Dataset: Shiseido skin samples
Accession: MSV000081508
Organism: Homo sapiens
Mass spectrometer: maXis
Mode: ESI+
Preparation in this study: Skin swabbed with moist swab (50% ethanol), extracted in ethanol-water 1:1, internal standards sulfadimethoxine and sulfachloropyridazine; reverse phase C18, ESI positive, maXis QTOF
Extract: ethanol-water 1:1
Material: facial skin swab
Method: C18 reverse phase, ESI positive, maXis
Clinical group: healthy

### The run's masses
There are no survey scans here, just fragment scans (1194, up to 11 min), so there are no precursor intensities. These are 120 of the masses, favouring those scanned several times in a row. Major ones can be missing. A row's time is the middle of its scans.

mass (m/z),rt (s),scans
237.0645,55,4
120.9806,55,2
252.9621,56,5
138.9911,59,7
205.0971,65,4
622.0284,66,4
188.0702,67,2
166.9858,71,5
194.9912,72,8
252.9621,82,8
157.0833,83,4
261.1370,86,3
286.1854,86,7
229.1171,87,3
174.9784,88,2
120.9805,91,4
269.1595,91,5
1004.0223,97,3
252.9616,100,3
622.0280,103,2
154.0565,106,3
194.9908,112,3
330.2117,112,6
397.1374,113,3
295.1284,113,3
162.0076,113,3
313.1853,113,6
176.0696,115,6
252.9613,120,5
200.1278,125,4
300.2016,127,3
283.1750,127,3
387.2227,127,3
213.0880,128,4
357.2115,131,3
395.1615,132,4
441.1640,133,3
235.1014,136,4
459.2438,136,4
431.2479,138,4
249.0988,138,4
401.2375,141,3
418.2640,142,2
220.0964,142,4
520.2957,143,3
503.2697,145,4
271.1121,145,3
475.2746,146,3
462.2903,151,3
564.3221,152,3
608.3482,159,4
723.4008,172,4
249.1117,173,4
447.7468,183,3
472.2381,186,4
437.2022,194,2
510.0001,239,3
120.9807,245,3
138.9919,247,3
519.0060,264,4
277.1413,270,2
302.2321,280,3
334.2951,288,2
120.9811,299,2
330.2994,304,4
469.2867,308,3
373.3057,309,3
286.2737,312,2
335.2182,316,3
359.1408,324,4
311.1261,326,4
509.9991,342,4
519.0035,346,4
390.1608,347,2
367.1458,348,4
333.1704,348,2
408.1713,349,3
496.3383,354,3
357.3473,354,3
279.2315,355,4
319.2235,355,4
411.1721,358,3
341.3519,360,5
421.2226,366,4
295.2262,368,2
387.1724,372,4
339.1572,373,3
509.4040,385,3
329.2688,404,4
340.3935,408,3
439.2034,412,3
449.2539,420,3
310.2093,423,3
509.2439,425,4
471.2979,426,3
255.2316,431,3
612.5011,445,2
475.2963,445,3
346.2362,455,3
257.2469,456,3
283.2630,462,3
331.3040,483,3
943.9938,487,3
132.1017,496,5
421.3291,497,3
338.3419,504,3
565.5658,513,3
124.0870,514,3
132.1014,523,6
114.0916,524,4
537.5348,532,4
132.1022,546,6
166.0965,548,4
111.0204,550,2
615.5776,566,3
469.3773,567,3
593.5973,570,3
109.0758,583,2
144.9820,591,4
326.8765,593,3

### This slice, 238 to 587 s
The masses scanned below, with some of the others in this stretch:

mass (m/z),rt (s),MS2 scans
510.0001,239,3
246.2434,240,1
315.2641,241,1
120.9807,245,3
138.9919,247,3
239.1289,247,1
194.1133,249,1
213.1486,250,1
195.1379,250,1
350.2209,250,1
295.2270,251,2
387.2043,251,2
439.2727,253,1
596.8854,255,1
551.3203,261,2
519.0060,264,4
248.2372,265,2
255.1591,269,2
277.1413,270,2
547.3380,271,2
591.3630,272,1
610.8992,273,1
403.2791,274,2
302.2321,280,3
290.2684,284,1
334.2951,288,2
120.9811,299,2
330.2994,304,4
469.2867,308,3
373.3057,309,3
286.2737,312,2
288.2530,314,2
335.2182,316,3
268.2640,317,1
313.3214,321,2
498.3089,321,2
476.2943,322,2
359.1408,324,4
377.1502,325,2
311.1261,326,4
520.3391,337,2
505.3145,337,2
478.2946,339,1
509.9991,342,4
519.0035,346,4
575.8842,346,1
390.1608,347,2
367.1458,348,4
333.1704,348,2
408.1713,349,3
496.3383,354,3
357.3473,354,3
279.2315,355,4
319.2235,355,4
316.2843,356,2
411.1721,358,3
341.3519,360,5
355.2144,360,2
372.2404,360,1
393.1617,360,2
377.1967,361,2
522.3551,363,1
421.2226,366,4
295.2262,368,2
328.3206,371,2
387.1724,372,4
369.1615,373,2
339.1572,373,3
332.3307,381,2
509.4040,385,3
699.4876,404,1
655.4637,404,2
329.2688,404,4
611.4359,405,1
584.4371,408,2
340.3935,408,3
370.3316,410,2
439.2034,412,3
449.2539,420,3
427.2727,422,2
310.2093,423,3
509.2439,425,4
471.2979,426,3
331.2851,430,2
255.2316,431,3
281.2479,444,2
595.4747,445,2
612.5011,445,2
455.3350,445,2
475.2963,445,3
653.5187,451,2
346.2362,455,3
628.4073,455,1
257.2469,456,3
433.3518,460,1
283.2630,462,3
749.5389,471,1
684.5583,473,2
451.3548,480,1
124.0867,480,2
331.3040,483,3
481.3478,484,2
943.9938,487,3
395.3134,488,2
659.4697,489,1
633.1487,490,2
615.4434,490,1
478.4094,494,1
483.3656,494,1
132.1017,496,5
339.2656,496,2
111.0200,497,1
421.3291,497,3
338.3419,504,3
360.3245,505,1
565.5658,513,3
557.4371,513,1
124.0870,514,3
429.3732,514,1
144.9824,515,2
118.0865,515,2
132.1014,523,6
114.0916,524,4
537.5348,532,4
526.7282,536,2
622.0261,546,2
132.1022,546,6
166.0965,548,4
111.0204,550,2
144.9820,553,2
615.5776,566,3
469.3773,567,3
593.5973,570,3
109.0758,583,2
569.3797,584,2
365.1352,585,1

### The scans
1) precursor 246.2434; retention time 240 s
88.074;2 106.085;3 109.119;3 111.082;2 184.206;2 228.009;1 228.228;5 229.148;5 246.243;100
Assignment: Best ion formula, uncertain: C14H32NO2+.

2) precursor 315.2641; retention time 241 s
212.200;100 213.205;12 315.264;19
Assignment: Tentatively 2-[3-(decanoylamino)propyl-dimethylazaniumyl]acetate, CCCCCCCCCC(=O)NCCC[N+](C)(C)CC(=O)[O-] (C17H34N2O3, [M+H]+). Estimated probability 0.68.
Peaks:
  212.200 C13H26NO+
  315.264 C17H35N2O3+ precursor
Possible structures for C17H34N2O3 [M+H]+ (probability):
  2-[3-(decanoylamino)propyl-dimethylazaniumyl]acetate, CCCCCCCCCC(=O)NCCC[N+](C)(C)CC(=O)[O-] 0.68
  something else 0.32

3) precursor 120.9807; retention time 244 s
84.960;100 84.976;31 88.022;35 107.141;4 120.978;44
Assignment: Likely inorganic or metal-containing ion. A better scan would help confirm this. Estimated probability 0.76.

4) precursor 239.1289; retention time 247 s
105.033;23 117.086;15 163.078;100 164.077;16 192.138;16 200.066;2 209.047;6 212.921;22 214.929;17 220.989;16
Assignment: Ion formula C13H19O4+; adduct and structure open. A better scan would help confirm this. Some main peaks are unassigned, so the spectrum may be mixed.

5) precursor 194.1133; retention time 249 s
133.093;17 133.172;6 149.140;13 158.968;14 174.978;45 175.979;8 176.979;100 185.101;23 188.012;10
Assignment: Likely inorganic or metal-containing ion. A better scan would help confirm this. Estimated probability 0.75.

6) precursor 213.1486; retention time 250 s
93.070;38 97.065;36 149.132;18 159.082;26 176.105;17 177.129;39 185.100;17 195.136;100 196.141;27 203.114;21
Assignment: Ion C12H21O3+, likely [M+H]+ of C12H20O3; structure open. Estimated probability 0.82.
Peaks:
  93.070 C7H9+
  97.065 C6H9O+
  149.132 C11H17+ (CH2O2 + H2O lost)
  177.129 C12H17O+ (2 H2O lost)
  195.136 C12H19O2+ (H2O lost)

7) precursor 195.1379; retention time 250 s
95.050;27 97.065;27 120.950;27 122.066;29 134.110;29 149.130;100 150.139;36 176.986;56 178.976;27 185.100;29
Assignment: Best ion formula, uncertain: C12H19O2+.

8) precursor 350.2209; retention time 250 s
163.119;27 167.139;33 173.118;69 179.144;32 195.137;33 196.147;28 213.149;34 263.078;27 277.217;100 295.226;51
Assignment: No confident formula. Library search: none.

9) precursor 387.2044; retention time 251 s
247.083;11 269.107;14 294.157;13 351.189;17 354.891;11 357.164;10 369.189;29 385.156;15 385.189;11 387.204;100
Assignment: No confident formula. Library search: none.

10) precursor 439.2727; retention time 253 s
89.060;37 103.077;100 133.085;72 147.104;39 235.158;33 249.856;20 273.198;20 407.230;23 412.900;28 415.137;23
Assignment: Low-mass fragments fit 89.060 C4H9O2+. Possible markers: 89.060 (polyethylene glycol unit). No confident formula. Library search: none.

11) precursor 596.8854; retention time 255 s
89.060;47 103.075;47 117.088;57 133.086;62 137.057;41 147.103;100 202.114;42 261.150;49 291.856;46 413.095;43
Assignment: Low-mass fragments fit 89.060 C4H9O2+. Possible markers: 89.060 (polyethylene glycol unit). No confident formula. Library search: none.

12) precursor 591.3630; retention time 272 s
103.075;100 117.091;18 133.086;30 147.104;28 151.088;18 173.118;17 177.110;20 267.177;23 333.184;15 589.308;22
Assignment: No confident formula. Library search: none.

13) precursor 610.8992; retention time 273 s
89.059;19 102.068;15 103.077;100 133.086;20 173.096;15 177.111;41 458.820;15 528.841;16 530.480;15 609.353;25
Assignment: Low-mass fragments fit 103.077 C5H11O2+, 89.059 C4H9O2+. Possible markers: 89.059 (polyethylene glycol unit). No confident formula. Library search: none.

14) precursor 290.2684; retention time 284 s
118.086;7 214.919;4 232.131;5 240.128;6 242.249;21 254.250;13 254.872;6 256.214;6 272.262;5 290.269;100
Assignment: Ion formula C16H36NO3+; adduct and structure open. Estimated probability 0.95.
Peaks:
  118.086 C5H12NO2+
  242.249 C15H32NO+ (CH4O2 lost)
  254.250 C16H32NO+ (2 H2O lost)
  272.262 C16H34NO2+ (H2O lost)
  290.269 C16H36NO3+ precursor

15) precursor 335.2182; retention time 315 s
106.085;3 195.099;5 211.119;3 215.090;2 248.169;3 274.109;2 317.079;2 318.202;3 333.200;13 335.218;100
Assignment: Low-mass fragments fit 106.085 C4H12NO2+. Ranked ion formulas (unconfirmed): C15H31N2O6+ 0.12. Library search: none.

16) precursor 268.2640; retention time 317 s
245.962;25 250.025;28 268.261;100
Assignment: Best ion formula, uncertain: C17H34NO+. This ion alone may not settle the call.

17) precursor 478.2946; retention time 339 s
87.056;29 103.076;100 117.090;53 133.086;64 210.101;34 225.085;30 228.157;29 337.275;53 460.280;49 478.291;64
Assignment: lysophosphatidylethanolamine; LPE 18:2; C23H44NO7P; [M+H]+.
Peaks:
  103.076 C5H11O2+
  117.090 C6H13O2+
  133.086 C6H13O3+
  228.157 C12H22NO3+
  337.275 C21H37O3+
  460.280 C23H43NO6P+ (H2O lost)
  478.291 C23H45NO7P+ precursor

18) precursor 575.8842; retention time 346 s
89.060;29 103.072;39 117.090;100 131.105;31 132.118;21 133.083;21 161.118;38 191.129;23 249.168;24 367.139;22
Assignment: Low-mass fragments fit 89.060 C4H9O2+. Possible markers: 89.060 (polyethylene glycol unit). No confident formula. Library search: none.

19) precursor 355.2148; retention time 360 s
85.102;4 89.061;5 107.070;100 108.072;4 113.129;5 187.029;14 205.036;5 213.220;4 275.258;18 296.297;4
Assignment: Likely 2-(2-dodecoxyethoxy)ethyl hydrogen sulfate, CCCCCCCCCCCCOCCOCCOS(=O)(=O)O or a close isomer (C16H34O6S, [M+H]+). Estimated probability 0.74. Class: Organic sulfuric acids and derivatives.
Peaks:
  85.102 C6H13+
  89.061 C4H9O2+
  107.070 C4H11O3+
  187.029 C4H11O6S+
  275.258 C16H35O3+ (SO3 lost)

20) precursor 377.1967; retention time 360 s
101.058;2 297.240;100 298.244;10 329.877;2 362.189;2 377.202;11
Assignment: Elutes with scan 19, and together they fit one molecule, C16H34O6S, as [M+H]+ there and [M+Na]+ here. So this ion is probably C16H34NaO6S+.
Peaks:
  297.240 C16H34NaO3+ (SO3 lost)
Possible structures for C16H34O6S [M+Na]+ (probability):
  2-(2-dodecoxyethoxy)ethyl hydrogen sulfate, CCCCCCCCCCCCOCCOCCOS(=O)(=O)O 0.46
  something else 0.54

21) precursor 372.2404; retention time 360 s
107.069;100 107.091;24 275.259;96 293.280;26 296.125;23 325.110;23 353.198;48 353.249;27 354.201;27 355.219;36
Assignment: Appears at about the same time as scan 19, and the two masses fit one molecule, C16H34O6S, as [M+H]+ there and [M+NH4]+ here. So this ion is probably C16H38NO6S+.

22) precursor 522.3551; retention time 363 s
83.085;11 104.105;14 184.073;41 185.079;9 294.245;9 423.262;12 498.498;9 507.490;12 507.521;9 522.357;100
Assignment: Low-mass fragments fit 104.105 C5H14NO+, 83.085 C6H11+. Possible markers: 104.105 (choline). Ranked ion formulas (unconfirmed): C26H53NO7P+ 0.16. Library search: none.

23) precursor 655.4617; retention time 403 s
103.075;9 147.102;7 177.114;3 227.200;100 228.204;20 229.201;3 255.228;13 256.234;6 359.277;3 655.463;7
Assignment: Best ion formula, uncertain: C33H67O12+. Estimated probability 0.54.
Peaks:
  103.075 C5H11O2+
  147.102 C7H15O3+
  227.200 C14H27O2+
  655.463 C33H67O12+ precursor
Possible structures for C33H66O12 [M+H]+ (probability):
  CCCCCCCCCCCC(=O)OCCOCCOCCOCCOCCOCCOCCOCCOCCOCCOC 0.10
  something else 0.90

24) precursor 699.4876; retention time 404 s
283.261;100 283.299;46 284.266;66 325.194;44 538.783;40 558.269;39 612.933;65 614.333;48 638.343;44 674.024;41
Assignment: Best ion formula, uncertain: C35H71O13+. This ion alone may not settle the call. Some main peaks are unassigned, so the spectrum may be mixed.

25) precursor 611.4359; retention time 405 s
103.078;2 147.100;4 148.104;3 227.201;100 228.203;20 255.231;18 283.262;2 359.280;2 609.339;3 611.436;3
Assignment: Ion formula C31H63O11+; adduct and structure open. This ion alone may not settle the call. Estimated probability 0.90.
Peaks:
  227.201 C14H27O2+
  255.231 C16H31O2+
  611.436 C31H63O11+ precursor

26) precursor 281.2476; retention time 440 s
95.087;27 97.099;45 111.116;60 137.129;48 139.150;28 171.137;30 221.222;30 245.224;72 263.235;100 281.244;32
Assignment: Ion formula C18H33O2+; adduct and structure open. Estimated probability 0.99.
Peaks:
  95.087 C7H11+
  97.099 C7H13+
  111.116 C8H15+
  139.150 C10H19+
  171.137 C10H19O2+
  245.224 C18H29+ (2 H2O lost)
  263.235 C18H31O+ (H2O lost)

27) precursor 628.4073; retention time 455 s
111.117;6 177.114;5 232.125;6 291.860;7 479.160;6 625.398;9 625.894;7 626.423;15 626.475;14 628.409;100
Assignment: Low-mass fragments fit 111.117 C8H15+. No confident formula. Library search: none.

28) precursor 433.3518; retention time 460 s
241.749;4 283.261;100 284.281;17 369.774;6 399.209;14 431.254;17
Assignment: Best ion formula, uncertain: C24H49O6+. Estimated probability 0.58.
Peaks:
  283.261 C18H35O2+
Possible structures for C24H48O6 [M+H]+ (probability):
  2-[2-[2-(2-hydroxyethoxy)ethoxy]ethoxy]ethyl hexadecanoate, CCCCCCCCCCCCCCCC(=O)OCCOCCOCCOCCO 0.42
  something else 0.58

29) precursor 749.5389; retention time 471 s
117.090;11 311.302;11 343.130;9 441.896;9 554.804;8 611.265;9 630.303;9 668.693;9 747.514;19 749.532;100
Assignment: No confident formula. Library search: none.

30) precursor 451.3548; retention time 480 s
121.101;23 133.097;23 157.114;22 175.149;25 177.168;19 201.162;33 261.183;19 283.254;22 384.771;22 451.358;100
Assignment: Ion formula C31H47O2+; adduct and structure open. A better scan would help confirm this.

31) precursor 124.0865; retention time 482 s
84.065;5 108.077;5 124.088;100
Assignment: Ion formula C6H10N3+; adduct and structure open. A better scan would help confirm this.

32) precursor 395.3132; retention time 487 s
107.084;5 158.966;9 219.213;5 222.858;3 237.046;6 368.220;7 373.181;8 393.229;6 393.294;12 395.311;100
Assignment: Best ion formula, uncertain: C24H43O4+. A better scan would help confirm this.

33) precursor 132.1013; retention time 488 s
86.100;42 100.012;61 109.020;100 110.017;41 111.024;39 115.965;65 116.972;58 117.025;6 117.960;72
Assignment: Ion formula C6H14NO2+; adduct and structure open. Some main peaks are unassigned, so the spectrum may be mixed.

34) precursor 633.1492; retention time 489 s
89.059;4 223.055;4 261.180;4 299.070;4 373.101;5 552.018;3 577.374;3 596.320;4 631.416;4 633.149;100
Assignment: Best ion formula, uncertain: C27H30NaO16+. A better scan would help confirm this.

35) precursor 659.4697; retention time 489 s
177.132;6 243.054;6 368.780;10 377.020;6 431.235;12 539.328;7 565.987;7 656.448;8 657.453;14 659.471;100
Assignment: Ion formula C34H68NaO10+; adduct and structure open. This ion alone may not settle the call.

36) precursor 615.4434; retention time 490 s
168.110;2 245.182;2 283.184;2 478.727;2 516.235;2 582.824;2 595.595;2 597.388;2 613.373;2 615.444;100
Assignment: Ion formula C32H64NaO9+; adduct and structure open. This ion alone may not settle the call.

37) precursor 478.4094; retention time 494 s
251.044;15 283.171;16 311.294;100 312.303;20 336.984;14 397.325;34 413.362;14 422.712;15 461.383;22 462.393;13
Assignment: Best ion formula, uncertain: C26H56NO6+. Some main peaks are unassigned, so the spectrum may be mixed.

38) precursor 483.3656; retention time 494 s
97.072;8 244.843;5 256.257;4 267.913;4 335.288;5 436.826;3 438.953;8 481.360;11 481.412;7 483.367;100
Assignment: Best ion formula, uncertain: C26H52NaO6+. This ion alone may not settle the call.

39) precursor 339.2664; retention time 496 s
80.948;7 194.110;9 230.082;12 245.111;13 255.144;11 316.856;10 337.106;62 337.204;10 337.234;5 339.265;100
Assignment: Best ion formula, uncertain: C22H36NaO+. This ion alone may not settle the call.

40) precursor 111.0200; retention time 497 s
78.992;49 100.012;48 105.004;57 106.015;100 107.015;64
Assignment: Best ion formula, uncertain: C2H8O3P+. A better scan would help confirm this.

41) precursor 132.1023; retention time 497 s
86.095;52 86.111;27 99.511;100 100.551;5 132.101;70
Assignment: Ion formula C6H14NO2+; adduct and structure open. A better scan would help confirm this. Some main peaks are unassigned, so the spectrum may be mixed.

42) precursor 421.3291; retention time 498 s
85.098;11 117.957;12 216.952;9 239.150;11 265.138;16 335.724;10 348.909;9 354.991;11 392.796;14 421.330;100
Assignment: Best ion formula, uncertain: C24H46NaO4+. This ion alone may not settle the call.

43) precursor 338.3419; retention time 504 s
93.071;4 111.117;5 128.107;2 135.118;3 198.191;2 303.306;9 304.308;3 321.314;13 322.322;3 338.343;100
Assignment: Probably FA 22:1 amide, C22H43NO, as [M+H]+. Estimated probability 0.75.
Peaks:
  93.071 C7H9+
  111.117 C8H15+
  128.107 C7H14NO+
  135.118 C10H15+
  303.306 C22H39+ (H2O + NH3 lost)
  321.314 C22H41O+ (NH3 lost)
  338.343 C22H44NO+ precursor

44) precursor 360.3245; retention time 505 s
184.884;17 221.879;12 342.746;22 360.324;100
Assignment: Comes out with scan 43, and together they fit one molecule, C22H43NO, as [M+H]+ there and [M+Na]+ here. So this ion is probably C22H43NNaO+.

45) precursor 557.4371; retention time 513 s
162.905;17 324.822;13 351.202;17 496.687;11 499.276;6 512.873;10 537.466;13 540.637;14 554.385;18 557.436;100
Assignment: Best ion formula, uncertain: C30H62NaO7+. This ion alone may not settle the call. Some main peaks are unassigned, so the spectrum may be mixed.

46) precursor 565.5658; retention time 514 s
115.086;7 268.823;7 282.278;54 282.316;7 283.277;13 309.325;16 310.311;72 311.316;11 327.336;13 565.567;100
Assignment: Tentatively N-[2-(hexadecanoylamino)ethyl]octadecanamide, CCCCCCCCCCCCCCCCCC(=O)NCCNC(=O)CCCCCCCCCCCCCCC or a related isomer (C36H72N2O2, [M+H]+). A better scan would help confirm this. Estimated probability 0.69.
Peaks:
  115.086 C5H11N2O+
  282.278 C18H36NO+
  282.316 C19H40N+
  283.277 C17H35N2O+
  309.325 C20H41N2+
  310.311 C20H40NO+
  327.336 C20H43N2O+
  565.567 C36H73N2O2+ precursor

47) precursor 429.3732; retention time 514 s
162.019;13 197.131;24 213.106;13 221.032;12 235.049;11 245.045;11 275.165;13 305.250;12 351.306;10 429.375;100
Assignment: Best ion formula, uncertain: C29H49O2+. A better scan would help confirm this.

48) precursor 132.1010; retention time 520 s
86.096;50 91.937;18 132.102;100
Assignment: Ion C6H14NO2+, likely [M+H]+ of C6H13NO2; structure open. A better scan would help confirm this. Estimated probability 0.81.
Peaks:
  86.096 C5H12N+ (CH2O2 lost)
  132.102 C6H14NO2+ precursor
Possible structures for C6H13NO2 [M+H]+ (probability):
  Isoleucine, CCC(C)C(N)C(=O)O 0.28
  Leucine, CC(C)CC(N)C(=O)O 0.03
  something else 0.69

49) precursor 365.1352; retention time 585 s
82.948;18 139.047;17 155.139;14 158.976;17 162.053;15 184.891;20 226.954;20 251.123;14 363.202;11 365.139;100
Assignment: Losses from the precursor: C8H13NO5 to 162.053. No confident formula. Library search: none.

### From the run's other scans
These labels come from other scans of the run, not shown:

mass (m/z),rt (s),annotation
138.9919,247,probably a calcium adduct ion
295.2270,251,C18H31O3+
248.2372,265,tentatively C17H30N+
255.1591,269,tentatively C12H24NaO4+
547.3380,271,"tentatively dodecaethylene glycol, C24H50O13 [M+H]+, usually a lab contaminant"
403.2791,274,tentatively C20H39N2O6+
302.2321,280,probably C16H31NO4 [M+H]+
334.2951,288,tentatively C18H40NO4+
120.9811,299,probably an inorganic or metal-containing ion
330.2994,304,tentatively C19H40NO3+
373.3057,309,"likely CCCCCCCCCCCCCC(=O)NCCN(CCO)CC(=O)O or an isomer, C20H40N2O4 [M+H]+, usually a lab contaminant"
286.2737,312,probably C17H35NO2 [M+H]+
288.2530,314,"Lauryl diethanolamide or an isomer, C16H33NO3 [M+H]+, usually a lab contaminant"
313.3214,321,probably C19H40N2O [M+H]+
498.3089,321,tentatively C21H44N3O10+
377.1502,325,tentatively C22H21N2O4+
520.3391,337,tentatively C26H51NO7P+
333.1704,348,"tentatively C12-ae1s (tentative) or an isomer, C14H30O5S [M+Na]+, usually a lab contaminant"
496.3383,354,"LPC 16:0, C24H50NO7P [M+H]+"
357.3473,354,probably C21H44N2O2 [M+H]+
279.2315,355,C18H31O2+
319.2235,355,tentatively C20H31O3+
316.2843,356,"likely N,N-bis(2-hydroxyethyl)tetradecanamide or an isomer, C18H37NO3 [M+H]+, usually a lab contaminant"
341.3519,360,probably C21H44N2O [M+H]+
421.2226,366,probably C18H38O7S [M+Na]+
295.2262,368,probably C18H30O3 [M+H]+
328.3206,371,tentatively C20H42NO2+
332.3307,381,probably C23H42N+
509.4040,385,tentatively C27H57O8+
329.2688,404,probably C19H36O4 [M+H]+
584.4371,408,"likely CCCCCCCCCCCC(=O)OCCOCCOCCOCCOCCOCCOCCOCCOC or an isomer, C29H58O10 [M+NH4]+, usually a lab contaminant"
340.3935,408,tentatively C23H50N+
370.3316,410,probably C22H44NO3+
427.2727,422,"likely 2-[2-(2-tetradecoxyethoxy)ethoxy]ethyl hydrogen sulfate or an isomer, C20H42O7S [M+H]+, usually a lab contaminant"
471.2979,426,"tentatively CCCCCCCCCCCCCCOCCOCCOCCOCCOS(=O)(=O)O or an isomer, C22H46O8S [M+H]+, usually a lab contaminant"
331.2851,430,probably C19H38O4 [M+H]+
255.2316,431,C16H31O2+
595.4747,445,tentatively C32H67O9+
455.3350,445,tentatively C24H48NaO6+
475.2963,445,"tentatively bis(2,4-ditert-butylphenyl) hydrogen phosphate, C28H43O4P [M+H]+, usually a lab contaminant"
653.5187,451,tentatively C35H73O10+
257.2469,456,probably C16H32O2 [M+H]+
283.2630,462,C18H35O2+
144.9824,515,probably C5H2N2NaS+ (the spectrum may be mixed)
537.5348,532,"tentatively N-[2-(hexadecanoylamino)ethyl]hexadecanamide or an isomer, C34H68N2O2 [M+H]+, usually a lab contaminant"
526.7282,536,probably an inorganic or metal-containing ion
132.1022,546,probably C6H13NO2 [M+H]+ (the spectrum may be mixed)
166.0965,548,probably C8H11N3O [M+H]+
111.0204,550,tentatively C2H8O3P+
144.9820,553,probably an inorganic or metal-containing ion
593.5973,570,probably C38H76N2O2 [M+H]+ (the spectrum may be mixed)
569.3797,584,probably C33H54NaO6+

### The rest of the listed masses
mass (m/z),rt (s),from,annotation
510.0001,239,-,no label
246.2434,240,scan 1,tentatively C14H32NO2+
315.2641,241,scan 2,"tentatively 2-[3-(decanoylamino)propyl-dimethylazaniumyl]acetate, C17H34N2O3 [M+H]+, usually a lab contaminant"
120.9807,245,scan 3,probably an inorganic or metal-containing ion
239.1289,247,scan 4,probably C13H19O4+ (the spectrum may be mixed)
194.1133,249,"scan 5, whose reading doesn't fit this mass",no label
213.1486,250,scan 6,probably C12H20O3 [M+H]+
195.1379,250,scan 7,tentatively C12H19O2+
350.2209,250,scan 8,no label
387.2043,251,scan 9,no label
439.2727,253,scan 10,no label
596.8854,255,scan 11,no label
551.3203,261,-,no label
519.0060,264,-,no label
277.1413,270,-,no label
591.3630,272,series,"probably an ethoxylated polymer, in a series 44.026 Da apart in neutral mass"
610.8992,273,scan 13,no label
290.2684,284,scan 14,C16H36NO3+
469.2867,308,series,"probably an ethoxylated polymer, in a series 44.026 Da apart in neutral mass"
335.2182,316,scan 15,no label
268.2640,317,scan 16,tentatively C17H34NO+
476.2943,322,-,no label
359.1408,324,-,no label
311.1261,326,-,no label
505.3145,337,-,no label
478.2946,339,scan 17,"LPE 18:2, C23H44NO7P [M+H]+"
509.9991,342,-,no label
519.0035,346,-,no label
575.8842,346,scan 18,no label
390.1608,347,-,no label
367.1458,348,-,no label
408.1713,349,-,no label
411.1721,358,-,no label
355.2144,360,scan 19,"likely 2-(2-dodecoxyethoxy)ethyl hydrogen sulfate or an isomer, C16H34O6S [M+H]+, usually a lab contaminant"
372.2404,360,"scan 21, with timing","probably [M+NH4]+ of the molecule that gives 355.2144 (likely 2-(2-dodecoxyethoxy)ethyl hydrogen sulfate or an isomer), usually a lab contaminant"
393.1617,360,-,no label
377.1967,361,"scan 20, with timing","probably [M+Na]+ of the molecule that gives 355.2144 (likely 2-(2-dodecoxyethoxy)ethyl hydrogen sulfate or an isomer), usually a lab contaminant"
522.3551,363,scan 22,no label
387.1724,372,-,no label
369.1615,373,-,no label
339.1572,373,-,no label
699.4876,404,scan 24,tentatively C35H71O13+ (the spectrum may be mixed)
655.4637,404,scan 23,tentatively C33H67O12+
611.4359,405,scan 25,probably C31H63O11+
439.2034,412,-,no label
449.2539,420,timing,"probably [M+Na]+ of the molecule that gives 427.2727 (C20H42O7S), usually a lab contaminant"
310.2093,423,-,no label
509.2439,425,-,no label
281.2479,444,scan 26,C18H33O2+
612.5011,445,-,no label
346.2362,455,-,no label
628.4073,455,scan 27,no label
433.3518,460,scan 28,tentatively C24H49O6+
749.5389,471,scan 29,no label
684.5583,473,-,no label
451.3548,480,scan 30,probably C31H47O2+
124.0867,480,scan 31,probably C6H10N3+
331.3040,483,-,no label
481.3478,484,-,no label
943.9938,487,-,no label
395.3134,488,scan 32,tentatively C24H43O4+
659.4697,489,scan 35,probably C34H68NaO10+
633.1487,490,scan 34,tentatively C27H30NaO16+
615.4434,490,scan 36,probably C32H64NaO9+
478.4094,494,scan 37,tentatively C26H56NO6+ (the spectrum may be mixed)
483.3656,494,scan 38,tentatively C26H52NaO6+
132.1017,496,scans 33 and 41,probably C6H14NO2+ (the spectrum may be mixed)
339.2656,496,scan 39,tentatively C22H36NaO+
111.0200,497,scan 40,tentatively C2H8O3P+
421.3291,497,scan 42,tentatively C24H46NaO4+
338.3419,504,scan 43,"likely FA 22:1 amide, C22H43NO [M+H]+, usually a lab contaminant"
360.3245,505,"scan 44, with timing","probably [M+Na]+ of the molecule that gives 338.3419 (likely FA 22:1 amide), usually a lab contaminant"
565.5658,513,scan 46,"tentatively N-[2-(hexadecanoylamino)ethyl]octadecanamide or an isomer, C36H72N2O2 [M+H]+, usually a lab contaminant"
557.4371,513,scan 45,tentatively C30H62NaO7+ (the spectrum may be mixed)
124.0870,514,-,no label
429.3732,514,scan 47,tentatively C29H49O2+
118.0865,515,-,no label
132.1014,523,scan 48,probably C6H13NO2 [M+H]+
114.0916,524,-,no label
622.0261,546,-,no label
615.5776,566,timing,probably [M+Na]+ of the molecule that gives 593.5973 (C38H76N2O2)
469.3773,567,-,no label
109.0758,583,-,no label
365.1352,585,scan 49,no label

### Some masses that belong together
- At 360 s, 3 masses probably come from one molecule, likely 2-(2-dodecoxyethoxy)ethyl hydrogen sulfate or an isomer (C16H34O6S), usually a lab contaminant: 355.2144 [M+H]+, 377.1967 [M+Na]+ and 372.2404 [M+NH4]+.
- At 422 s, 2 masses probably come from one molecule, likely 2-[2-(2-tetradecoxyethoxy)ethoxy]ethyl hydrogen sulfate or an isomer (C20H42O7S), usually a lab contaminant: 427.2727 [M+H]+ and 449.2539 [M+Na]+.
- At 504 s, 2 masses probably come from one molecule, likely FA 22:1 amide (C22H43NO), usually a lab contaminant: 338.3419 [M+H]+ and 360.3245 [M+Na]+.
- At 570 s, 2 masses probably come from one molecule, C38H76N2O2: 593.5973 [M+H]+ and 615.5776 [M+Na]+.